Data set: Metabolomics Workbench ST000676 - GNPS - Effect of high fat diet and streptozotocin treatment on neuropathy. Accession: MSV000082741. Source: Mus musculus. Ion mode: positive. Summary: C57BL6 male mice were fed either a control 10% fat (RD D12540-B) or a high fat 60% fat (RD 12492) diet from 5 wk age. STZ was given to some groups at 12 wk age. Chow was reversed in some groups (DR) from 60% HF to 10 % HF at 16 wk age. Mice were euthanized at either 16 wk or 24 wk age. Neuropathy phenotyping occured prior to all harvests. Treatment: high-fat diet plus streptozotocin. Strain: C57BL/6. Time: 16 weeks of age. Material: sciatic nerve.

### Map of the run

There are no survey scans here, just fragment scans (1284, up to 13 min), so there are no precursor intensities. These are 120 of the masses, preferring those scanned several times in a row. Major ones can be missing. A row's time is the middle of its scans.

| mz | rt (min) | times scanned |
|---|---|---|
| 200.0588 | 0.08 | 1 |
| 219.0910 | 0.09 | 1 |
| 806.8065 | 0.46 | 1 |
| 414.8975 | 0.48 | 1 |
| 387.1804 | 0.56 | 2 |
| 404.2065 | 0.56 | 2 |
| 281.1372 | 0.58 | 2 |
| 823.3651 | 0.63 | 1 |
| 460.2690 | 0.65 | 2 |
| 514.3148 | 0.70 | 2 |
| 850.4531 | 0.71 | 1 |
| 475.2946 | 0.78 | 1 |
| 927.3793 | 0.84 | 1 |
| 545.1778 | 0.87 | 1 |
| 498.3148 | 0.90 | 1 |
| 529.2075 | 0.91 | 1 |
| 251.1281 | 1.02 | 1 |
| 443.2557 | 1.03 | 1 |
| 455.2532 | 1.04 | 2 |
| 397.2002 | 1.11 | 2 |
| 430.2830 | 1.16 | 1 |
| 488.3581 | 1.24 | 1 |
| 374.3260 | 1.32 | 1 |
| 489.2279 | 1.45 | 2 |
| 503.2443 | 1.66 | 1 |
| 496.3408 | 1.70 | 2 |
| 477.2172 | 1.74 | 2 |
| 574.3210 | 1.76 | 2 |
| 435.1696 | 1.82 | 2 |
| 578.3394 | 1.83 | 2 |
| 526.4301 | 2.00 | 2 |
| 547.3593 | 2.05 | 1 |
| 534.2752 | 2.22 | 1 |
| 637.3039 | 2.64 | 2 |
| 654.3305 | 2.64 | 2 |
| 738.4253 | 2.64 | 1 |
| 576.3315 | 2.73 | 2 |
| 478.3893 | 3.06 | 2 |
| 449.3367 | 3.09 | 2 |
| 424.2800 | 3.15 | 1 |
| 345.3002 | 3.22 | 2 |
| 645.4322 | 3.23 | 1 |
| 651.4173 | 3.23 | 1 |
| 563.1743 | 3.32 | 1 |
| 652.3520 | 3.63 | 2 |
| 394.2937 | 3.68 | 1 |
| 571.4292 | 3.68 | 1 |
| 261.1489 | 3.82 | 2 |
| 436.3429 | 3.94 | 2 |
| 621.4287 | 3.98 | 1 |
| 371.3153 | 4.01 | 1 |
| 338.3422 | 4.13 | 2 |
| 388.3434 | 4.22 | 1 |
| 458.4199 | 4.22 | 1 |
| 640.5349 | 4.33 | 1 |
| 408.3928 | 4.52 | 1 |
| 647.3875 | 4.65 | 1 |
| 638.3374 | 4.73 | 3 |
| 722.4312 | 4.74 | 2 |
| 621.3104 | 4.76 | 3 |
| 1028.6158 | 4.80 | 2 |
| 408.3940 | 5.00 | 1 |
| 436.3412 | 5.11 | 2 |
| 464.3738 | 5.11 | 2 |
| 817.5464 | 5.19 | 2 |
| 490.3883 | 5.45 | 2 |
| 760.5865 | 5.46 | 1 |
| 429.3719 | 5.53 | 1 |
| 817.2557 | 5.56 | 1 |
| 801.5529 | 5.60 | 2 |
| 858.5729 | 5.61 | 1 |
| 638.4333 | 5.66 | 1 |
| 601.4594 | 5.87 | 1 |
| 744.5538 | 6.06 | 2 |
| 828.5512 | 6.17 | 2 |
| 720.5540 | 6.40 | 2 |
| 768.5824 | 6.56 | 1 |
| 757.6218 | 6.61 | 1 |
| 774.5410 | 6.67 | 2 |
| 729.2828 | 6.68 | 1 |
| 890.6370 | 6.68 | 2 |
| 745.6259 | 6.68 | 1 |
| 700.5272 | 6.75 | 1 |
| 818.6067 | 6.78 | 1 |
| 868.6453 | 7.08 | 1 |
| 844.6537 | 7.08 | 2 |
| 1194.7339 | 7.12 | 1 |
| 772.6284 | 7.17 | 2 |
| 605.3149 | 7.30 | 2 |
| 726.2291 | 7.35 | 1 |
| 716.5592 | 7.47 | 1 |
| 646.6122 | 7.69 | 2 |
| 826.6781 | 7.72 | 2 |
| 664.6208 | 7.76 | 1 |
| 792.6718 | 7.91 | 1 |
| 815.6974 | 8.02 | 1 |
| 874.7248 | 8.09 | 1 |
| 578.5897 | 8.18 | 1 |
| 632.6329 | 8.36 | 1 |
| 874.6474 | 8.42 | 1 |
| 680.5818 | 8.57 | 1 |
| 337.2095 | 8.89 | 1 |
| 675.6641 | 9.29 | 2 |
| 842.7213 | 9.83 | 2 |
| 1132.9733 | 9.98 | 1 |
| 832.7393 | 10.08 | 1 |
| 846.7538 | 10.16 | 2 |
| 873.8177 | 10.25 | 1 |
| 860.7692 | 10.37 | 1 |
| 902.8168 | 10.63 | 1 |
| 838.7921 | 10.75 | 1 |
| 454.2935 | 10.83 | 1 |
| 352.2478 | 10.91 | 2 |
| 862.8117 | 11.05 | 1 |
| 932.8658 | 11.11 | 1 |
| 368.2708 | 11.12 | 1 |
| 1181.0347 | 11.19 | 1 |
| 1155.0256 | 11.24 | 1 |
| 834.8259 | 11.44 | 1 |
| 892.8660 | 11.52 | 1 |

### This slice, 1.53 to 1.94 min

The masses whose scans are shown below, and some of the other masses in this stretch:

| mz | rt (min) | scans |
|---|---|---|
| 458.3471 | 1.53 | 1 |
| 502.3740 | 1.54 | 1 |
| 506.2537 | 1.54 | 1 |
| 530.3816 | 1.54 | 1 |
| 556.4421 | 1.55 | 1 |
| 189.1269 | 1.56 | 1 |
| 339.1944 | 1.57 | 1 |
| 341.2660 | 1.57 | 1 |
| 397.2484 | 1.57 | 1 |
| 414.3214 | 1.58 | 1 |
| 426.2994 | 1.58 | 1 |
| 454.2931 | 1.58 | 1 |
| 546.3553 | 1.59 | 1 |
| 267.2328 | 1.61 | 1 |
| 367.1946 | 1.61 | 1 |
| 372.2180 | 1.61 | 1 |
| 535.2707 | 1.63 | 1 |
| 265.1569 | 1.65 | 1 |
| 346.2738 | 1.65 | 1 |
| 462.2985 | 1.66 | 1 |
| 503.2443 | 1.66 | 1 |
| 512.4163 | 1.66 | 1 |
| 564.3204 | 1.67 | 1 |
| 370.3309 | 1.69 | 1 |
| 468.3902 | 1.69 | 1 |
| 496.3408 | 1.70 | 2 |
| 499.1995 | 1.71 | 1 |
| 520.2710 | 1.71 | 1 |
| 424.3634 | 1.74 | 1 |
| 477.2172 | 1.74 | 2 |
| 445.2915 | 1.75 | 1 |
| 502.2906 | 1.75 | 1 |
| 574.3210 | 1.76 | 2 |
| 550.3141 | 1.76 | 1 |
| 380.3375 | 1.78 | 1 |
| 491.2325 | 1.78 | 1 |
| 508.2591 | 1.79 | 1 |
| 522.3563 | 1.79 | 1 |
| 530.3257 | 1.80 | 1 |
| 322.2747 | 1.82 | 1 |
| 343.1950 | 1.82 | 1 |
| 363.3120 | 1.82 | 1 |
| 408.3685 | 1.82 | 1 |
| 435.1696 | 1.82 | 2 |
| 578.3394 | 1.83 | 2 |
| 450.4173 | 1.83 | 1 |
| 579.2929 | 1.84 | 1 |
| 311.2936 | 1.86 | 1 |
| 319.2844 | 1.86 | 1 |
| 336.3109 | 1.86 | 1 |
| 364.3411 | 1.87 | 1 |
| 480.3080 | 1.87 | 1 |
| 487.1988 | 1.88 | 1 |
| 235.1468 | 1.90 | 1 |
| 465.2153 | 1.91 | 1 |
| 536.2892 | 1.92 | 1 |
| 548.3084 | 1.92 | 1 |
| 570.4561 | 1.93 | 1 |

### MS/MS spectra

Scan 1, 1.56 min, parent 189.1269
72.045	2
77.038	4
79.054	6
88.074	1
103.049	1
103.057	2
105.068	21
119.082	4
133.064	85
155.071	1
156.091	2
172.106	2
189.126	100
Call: Ion formula probably C13H17O+. Another ion of the same compound would help confirm this.
Peak assignments:
  m/z 77.038 C6H5+
  m/z 79.054 C6H7+
  m/z 133.064 C9H9O+ loss of C4H8
  m/z 189.126 C13H17O+ precursor

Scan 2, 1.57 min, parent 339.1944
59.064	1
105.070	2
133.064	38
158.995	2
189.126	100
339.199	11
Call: The ion is C22H27O3+.
Peak assignments:
  m/z 133.064 C9H9O+
  m/z 189.126 C13H17O+

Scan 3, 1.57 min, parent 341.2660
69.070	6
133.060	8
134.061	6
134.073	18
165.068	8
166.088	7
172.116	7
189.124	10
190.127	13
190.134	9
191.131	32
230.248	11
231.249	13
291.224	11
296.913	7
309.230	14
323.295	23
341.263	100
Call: Fragments with one fitting formula: 69.070 C5H9+.

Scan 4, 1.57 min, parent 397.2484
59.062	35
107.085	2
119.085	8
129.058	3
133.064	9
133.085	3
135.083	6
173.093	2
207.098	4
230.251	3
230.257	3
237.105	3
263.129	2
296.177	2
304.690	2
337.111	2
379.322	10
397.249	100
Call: Fragments with one fitting formula: 119.085 C9H11+, 107.085 C8H11+.

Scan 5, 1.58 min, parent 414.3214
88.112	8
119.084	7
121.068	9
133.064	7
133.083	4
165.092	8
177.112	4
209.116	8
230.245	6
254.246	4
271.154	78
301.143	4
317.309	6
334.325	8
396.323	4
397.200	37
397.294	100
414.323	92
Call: Likely formula C23H40O5 ([M+NH4]+, ion C23H44NO5+). A better scan would help confirm this.
Peak assignments:
  m/z 133.064 C9H9O+
  m/z 209.116 C12H17O3+
  m/z 254.246 C16H32NO+
  m/z 271.154 C14H23O5+
  m/z 397.294 C23H41O5+ loss of NH3
  m/z 414.323 C23H44NO5+ precursor

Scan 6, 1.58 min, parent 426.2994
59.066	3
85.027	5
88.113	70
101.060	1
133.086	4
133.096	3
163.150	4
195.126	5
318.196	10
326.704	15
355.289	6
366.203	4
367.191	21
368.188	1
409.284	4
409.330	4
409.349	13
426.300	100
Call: The ion is C27H40NO3+.
Peak assignments:
  m/z 88.113 C5H14N+
  m/z 426.300 C27H40NO3+ precursor

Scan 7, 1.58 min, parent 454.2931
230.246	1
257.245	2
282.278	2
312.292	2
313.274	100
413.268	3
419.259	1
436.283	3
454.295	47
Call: LPE 16:0, C21H44NO7P, [M+H]+; lysophosphatidylethanolamine by its class-specific fragments. Branching and the place of the chain on the backbone are not determined.
Peak assignments:
  m/z 313.274 C19H37O3+
  m/z 454.295 C21H45NO7P+ precursor

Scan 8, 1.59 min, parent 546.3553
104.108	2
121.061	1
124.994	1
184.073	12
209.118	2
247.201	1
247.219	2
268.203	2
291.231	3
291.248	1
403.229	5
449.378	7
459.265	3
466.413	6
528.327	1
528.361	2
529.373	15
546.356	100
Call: The ion is C28H53NO7P+. A better scan would help confirm this.

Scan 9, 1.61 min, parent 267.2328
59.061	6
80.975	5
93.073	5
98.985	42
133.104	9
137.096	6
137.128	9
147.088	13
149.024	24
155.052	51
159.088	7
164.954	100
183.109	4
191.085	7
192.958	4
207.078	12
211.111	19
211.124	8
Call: Ion formula probably C17H31O2+. Possibly formed in the source.

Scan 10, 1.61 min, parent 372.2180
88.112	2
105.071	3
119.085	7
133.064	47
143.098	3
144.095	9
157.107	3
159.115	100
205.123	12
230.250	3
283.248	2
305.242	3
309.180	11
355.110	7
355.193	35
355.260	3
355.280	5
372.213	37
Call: Ion formula probably C22H30NO4+. A better scan would help confirm this.

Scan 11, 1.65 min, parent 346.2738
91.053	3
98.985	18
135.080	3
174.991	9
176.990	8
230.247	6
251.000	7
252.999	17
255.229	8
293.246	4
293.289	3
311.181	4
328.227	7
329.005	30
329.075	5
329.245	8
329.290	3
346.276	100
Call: Ion formula probably C22H36NO2+. A better scan would help confirm this.

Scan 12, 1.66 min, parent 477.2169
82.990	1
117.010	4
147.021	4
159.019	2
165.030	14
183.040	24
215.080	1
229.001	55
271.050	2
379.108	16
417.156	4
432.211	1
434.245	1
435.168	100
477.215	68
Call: Ion formula probably C22H39O7P2+. Likely class: Benzene and substituted derivatives.
Peak assignments:
  m/z 147.021 C5H8O3P+
  m/z 165.030 C5H10O4P+
  m/z 229.001 C5H11O6P2+
  m/z 379.108 C15H25O7P2+ loss of C7H14
  m/z 435.168 C19H33O7P2+ loss of C3H6
  m/z 477.215 C22H39O7P2+ precursor

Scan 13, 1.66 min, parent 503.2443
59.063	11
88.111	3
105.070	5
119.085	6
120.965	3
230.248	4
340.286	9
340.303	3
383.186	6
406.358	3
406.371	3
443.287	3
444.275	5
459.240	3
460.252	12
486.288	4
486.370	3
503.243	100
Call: Fragments with one fitting formula: 119.085 C9H11+, 105.070 C8H9+, 88.111 C5H14N+.

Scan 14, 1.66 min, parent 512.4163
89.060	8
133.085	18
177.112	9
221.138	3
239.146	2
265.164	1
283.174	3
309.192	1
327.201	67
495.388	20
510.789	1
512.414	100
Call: Likely formula C26H54O8 ([M+NH4]+, ion C26H58NO8+). Likely class: Organooxygen compounds.
Peak assignments:
  m/z 89.060 C4H9O2+
  m/z 133.085 C6H13O3+
  m/z 177.112 C8H17O4+
  m/z 221.138 C10H21O5+
  m/z 283.174 C12H27O7+
  m/z 327.201 C14H31O8+
  m/z 495.388 C26H55O8+ loss of NH3
  m/z 512.414 C26H58NO8+ precursor
Possible structures for C26H54O8 [M+NH4]+ (probability):
  Dodecylheptaglycol, CCCCCCCCCCCCOCCOCCOCCOCCOCCOCCOCCO (0.18)
  CCCCCCCCCCC(C)OCCOCCOCCOCCOCCOCCOCCO (in silico) (0.07)
  CCCCCCCC(CCCC)OCCOCCOCCOCCOCCOCCOCCO (0.06)
  something else (0.69)

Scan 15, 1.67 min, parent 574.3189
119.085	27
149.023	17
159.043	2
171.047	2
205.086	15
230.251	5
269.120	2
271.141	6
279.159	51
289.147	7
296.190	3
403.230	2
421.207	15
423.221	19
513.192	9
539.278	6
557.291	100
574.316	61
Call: Neutral losses: NH3 to 557.291. Fragments with one fitting formula: 119.085 C9H11+.

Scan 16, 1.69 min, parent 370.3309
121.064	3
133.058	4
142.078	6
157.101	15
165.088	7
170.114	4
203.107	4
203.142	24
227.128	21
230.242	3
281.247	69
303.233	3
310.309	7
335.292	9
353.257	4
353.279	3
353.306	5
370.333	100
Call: Ion formula probably C22H44NO3+.
Peak assignments:
  m/z 121.064 C8H9O+
  m/z 157.101 C12H13+
  m/z 203.142 C14H19O+
  m/z 281.247 C18H33O2+ loss of C4H11NO
  m/z 310.309 C20H40NO+ loss of C2H4O2
  m/z 335.292 C22H39O2+ loss of H2O + NH3
  m/z 353.306 C22H41O3+ loss of NH3
  m/z 370.333 C22H44NO3+ precursor

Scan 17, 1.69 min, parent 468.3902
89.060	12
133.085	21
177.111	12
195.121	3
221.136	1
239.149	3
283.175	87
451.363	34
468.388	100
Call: Likely formula C24H50O7 ([M+NH4]+, ion C24H54NO7+). Likely class: Organooxygen compounds.
Peak assignments:
  m/z 283.175 C12H27O7+
  m/z 451.363 C24H51O7+ loss of NH3
  m/z 468.388 C24H54NO7+ precursor
Possible structures for C24H50O7 [M+NH4]+ (probability):
  Hexaethylene glycol monododecyl ether, CCCCCCCCCCCCOCCOCCOCCOCCOCCOCCO (0.45)
  CCCCCCCCCCC(C)OCCOCCOCCOCCOCCOCCO (in silico) (0.04)
  CCCCCCCC(CCCC)OCCOCCOCCOCCOCCOCCO (0.03)
  something else (0.48)

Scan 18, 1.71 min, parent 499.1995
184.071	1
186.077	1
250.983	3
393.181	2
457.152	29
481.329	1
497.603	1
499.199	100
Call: Ion formula probably C22H38NaO7P2+. Another ion of the same compound would help confirm this.
Peak assignments:
  m/z 250.983 C5H10NaO6P2+
  m/z 457.152 C19H32NaO7P2+ loss of C3H6
  m/z 499.199 C22H38NaO7P2+ precursor

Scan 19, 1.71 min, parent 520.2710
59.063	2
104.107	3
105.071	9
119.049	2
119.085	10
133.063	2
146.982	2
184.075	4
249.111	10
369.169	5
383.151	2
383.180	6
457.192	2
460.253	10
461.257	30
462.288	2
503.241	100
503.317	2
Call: Ion formula probably C31H38NO6+.
Peak assignments:
  m/z 119.085 C9H11+
  m/z 184.075 C12H10NO+
  m/z 249.111 C14H17O4+
  m/z 369.169 C22H25O5+
  m/z 461.257 C29H35NO4+•
  m/z 503.241 C31H35O6+ loss of NH3

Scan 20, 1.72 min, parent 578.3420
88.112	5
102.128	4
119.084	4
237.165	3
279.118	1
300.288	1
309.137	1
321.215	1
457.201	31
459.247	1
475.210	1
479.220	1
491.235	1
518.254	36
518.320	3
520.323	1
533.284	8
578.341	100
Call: Neutral losses: C2H7N to 533.284. Fragments with one fitting formula: 102.128 C6H16N+, 88.112 C5H14N+.

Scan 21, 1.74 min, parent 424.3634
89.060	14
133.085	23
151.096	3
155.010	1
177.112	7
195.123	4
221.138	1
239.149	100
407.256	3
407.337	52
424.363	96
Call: [M+NH4]+ of C22H46O6; probably Laureth-5, CCCCCCCCCCCCOCCOCCOCCOCCOCCO or a near isomer. Likely class: Organooxygen compounds.
Peak assignments:
  m/z 239.149 C10H23O6+
  m/z 407.337 C22H47O6+ loss of NH3
  m/z 424.363 C22H50NO6+ precursor

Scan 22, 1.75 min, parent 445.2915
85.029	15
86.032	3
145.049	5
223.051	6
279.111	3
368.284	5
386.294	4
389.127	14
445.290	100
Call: Comes out with scan 21, and together they fit one molecule, C22H46O6, as [M+NH4]+ there and [M+K]+ here. That would make the ion C22H46KO6+.

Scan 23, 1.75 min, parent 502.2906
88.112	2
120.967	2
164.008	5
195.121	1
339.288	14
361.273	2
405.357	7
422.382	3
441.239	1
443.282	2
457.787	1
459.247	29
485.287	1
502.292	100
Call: Level 3: C23H46NO7P | [M+Na]+ | LPE 18:1 or isomer. Double-bond position and branching are not determined. Class: lysophosphatidylethanolamine.
Peak assignments:
  m/z 164.008 C2H8NNaO4P+
  m/z 441.239 C21H39NaO6P+ loss of C2H7NO
  m/z 459.247 C21H41NaO7P+ loss of C2H5N
  m/z 502.292 C23H46NNaO7P+ precursor

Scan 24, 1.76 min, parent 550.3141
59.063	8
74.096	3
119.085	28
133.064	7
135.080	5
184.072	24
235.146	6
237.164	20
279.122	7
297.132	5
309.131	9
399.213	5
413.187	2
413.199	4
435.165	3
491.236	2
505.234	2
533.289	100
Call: Neutral losses: NH3 to 533.289. Fragments with one fitting formula: 119.085 C9H11+. Ranked ion formulas (unconfirmed): C28H44N3O8+, score 0.08.

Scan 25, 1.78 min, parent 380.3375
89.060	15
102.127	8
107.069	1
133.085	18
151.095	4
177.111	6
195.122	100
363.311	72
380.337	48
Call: [M+NH4]+ of C20H42O5; probably 3,6,9,12-Tetraoxatetracosan-1-ol, CCCCCCCCCCCCOCCOCCOCCOCCO or a near isomer. Likely class: Organooxygen compounds.
Peak assignments:
  m/z 195.122 C8H19O5+
  m/z 363.311 C20H43O5+ loss of NH3
  m/z 380.337 C20H46NO5+ precursor

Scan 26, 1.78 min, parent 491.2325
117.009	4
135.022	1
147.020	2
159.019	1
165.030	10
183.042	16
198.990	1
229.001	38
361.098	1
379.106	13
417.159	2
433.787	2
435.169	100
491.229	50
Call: Ion formula probably C23H41O7P2+. Likely class: Benzene and substituted derivatives.
Peak assignments:
  m/z 229.001 C5H11O6P2+
  m/z 379.106 C15H25O7P2+
  m/z 435.169 C19H33O7P2+ loss of C4H8
  m/z 491.229 C23H41O7P2+ precursor

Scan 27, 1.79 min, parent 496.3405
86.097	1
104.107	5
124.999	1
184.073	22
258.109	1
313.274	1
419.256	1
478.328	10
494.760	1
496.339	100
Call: Fragments are those of a lysophosphatidylcholine. Mass fits LPC 16:0, C24H50NO7P, as [M+H]+.
Peak assignments:
  m/z 104.107 C5H14NO+
  m/z 124.999 C2H6O4P+
  m/z 184.073 C5H15NO4P+
  m/z 313.274 C19H37O3+
  m/z 478.328 C24H49NO6P+ loss of H2O
  m/z 496.339 C24H51NO7P+ precursor

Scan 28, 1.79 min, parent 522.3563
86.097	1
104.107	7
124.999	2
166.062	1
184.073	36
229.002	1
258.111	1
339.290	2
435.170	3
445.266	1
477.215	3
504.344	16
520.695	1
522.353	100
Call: lysophosphatidylcholine; LPC 18:1; C26H52NO7P; [M+H]+.
Peak assignments:
  m/z 104.107 C5H14NO+
  m/z 124.999 C2H6O4P+
  m/z 184.073 C5H15NO4P+
  m/z 339.290 C21H39O3+
  m/z 504.344 C26H51NO6P+ loss of H2O
  m/z 522.353 C26H53NO7P+ precursor

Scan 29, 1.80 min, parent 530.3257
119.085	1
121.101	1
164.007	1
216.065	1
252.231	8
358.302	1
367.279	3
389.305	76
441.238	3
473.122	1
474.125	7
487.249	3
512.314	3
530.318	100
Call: Lipid: LPE 22:4 (C27H48NO7P, [M+H]+).
Peak assignments:
  m/z 252.231 C16H30NO+
  m/z 389.305 C25H41O3+
  m/z 530.318 C27H49NO7P+ precursor

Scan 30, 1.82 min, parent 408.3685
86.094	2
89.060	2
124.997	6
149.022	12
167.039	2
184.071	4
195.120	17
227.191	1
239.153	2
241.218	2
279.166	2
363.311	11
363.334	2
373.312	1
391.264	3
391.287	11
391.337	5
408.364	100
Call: Neutral losses: C2H7N to 363.311. Fragments with one fitting formula: 89.060 C4H9O2+.

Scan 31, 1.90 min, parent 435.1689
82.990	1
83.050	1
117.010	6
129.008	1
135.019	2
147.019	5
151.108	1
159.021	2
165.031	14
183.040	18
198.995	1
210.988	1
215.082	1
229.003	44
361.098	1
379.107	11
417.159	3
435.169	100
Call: Likely formula C19H32O7P2 ([M+H]+, ion C19H33O7P2+). Likely class: Benzene and substituted derivatives.
Peak assignments:
  m/z 165.031 C5H10O4P+
  m/z 229.003 C5H11O6P2+
  m/z 379.107 C15H25O7P2+ loss of C4H8
  m/z 417.159 C19H31O6P2+ loss of H2O
  m/z 435.169 C19H33O7P2+ precursor
Possible structures for C19H32O7P2 [M+H]+ (probability):
  CC(C)(C)c1ccc(OP2OCC(CO)(COP(O)O)CO2)c(C(C)(C)C)c1 (in silico) (0.20)
  something else (0.80)

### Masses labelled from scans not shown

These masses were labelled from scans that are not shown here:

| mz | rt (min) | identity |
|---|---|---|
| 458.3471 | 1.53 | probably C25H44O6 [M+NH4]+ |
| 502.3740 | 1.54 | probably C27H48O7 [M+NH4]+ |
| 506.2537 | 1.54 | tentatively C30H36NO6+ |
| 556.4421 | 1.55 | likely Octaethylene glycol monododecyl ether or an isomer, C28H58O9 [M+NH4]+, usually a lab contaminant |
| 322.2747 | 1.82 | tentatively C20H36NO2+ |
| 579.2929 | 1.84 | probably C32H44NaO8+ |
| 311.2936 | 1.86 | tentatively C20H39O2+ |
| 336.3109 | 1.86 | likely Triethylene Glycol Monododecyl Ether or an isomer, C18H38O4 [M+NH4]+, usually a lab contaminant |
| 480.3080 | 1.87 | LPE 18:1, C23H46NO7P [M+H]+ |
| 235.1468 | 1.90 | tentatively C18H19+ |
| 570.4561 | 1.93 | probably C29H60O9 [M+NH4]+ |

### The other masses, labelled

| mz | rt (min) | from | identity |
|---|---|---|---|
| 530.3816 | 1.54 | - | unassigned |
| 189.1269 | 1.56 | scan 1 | tentatively C13H17O+ |
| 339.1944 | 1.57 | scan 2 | C22H27O3+ |
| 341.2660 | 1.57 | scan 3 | unassigned |
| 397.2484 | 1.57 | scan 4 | unassigned |
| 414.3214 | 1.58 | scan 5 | probably C23H40O5 [M+NH4]+ |
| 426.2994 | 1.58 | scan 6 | C27H40NO3+ |
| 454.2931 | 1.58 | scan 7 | LPE 16:0, C21H44NO7P [M+H]+ |
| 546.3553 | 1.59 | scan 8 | probably C28H53NO7P+ |
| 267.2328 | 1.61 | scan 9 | tentatively C17H31O2+ |
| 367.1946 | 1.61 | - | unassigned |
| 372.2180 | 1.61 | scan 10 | tentatively C22H30NO4+ |
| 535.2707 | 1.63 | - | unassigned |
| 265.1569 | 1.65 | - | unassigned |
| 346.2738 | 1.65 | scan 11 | tentatively C22H36NO2+ |
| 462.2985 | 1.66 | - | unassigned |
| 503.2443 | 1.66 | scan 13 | unassigned |
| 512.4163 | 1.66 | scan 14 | probably C26H54O8 [M+NH4]+, in a PEG-type series, so probably a contaminant |
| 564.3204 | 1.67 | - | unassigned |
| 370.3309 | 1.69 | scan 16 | tentatively C22H44NO3+ |
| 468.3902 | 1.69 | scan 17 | probably C24H50O7 [M+NH4]+, in a PEG-type series, so probably a contaminant |
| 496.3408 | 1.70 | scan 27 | LPC 16:0, C24H50NO7P [M+H]+ |
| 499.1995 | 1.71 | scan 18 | tentatively C22H38NaO7P2+ |
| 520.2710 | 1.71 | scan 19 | tentatively C31H38NO6+ |
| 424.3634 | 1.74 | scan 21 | likely Laureth-5 or an isomer, C22H46O6 [M+NH4]+, usually a lab contaminant |
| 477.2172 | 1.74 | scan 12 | tentatively C22H39O7P2+ |
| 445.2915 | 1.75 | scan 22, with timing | probably [M+K]+ of the molecule that gives 424.3634 (likely Laureth-5 or an isomer), usually a lab contaminant |
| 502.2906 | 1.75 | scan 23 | tentatively LPE 18:1 or an isomer, C23H46NO7P [M+Na]+ |
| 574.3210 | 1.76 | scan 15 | unassigned |
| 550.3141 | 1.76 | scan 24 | unassigned |
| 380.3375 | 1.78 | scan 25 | likely 3,6,9,12-Tetraoxatetracosan-1-ol or an isomer, C20H42O5 [M+NH4]+, usually a lab contaminant |
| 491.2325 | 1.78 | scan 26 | tentatively C23H41O7P2+ |
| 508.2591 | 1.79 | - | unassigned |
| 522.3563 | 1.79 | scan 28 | LPC 18:1, C26H52NO7P [M+H]+ |
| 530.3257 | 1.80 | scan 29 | LPE 22:4, C27H48NO7P [M+H]+ |
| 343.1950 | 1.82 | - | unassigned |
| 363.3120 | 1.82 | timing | probably [M+H]+ of the molecule that gives 380.3375 (likely 3,6,9,12-Tetraoxatetracosan-1-ol or an isomer), usually a lab contaminant |
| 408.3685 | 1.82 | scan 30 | unassigned |
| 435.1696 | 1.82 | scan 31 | probably C19H32O7P2 [M+H]+ |
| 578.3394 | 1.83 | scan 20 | unassigned |
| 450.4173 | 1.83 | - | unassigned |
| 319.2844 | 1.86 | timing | probably [M+H]+ of the molecule that gives 336.3109 (likely Triethylene Glycol Monododecyl Ether or an isomer), usually a lab contaminant |
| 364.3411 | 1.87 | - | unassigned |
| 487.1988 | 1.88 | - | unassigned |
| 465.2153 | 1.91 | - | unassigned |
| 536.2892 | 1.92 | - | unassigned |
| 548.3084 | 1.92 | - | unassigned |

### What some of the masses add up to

- At 1.74 min, 2 masses probably come from one molecule, likely Laureth-5 or an isomer (C22H46O6), usually a lab contaminant: 424.3634 [M+NH4]+ and 445.2915 [M+K]+.
- At 1.78 min, 2 masses probably come from one molecule, likely 3,6,9,12-Tetraoxatetracosan-1-ol or an isomer (C20H42O5), usually a lab contaminant: 380.3375 [M+NH4]+ and 363.3120 [M+H]+.
- At 1.86 min, 2 masses probably come from one molecule, likely Triethylene Glycol Monododecyl Ether or an isomer (C18H38O4), usually a lab contaminant: 336.3109 [M+NH4]+ and 319.2844 [M+H]+.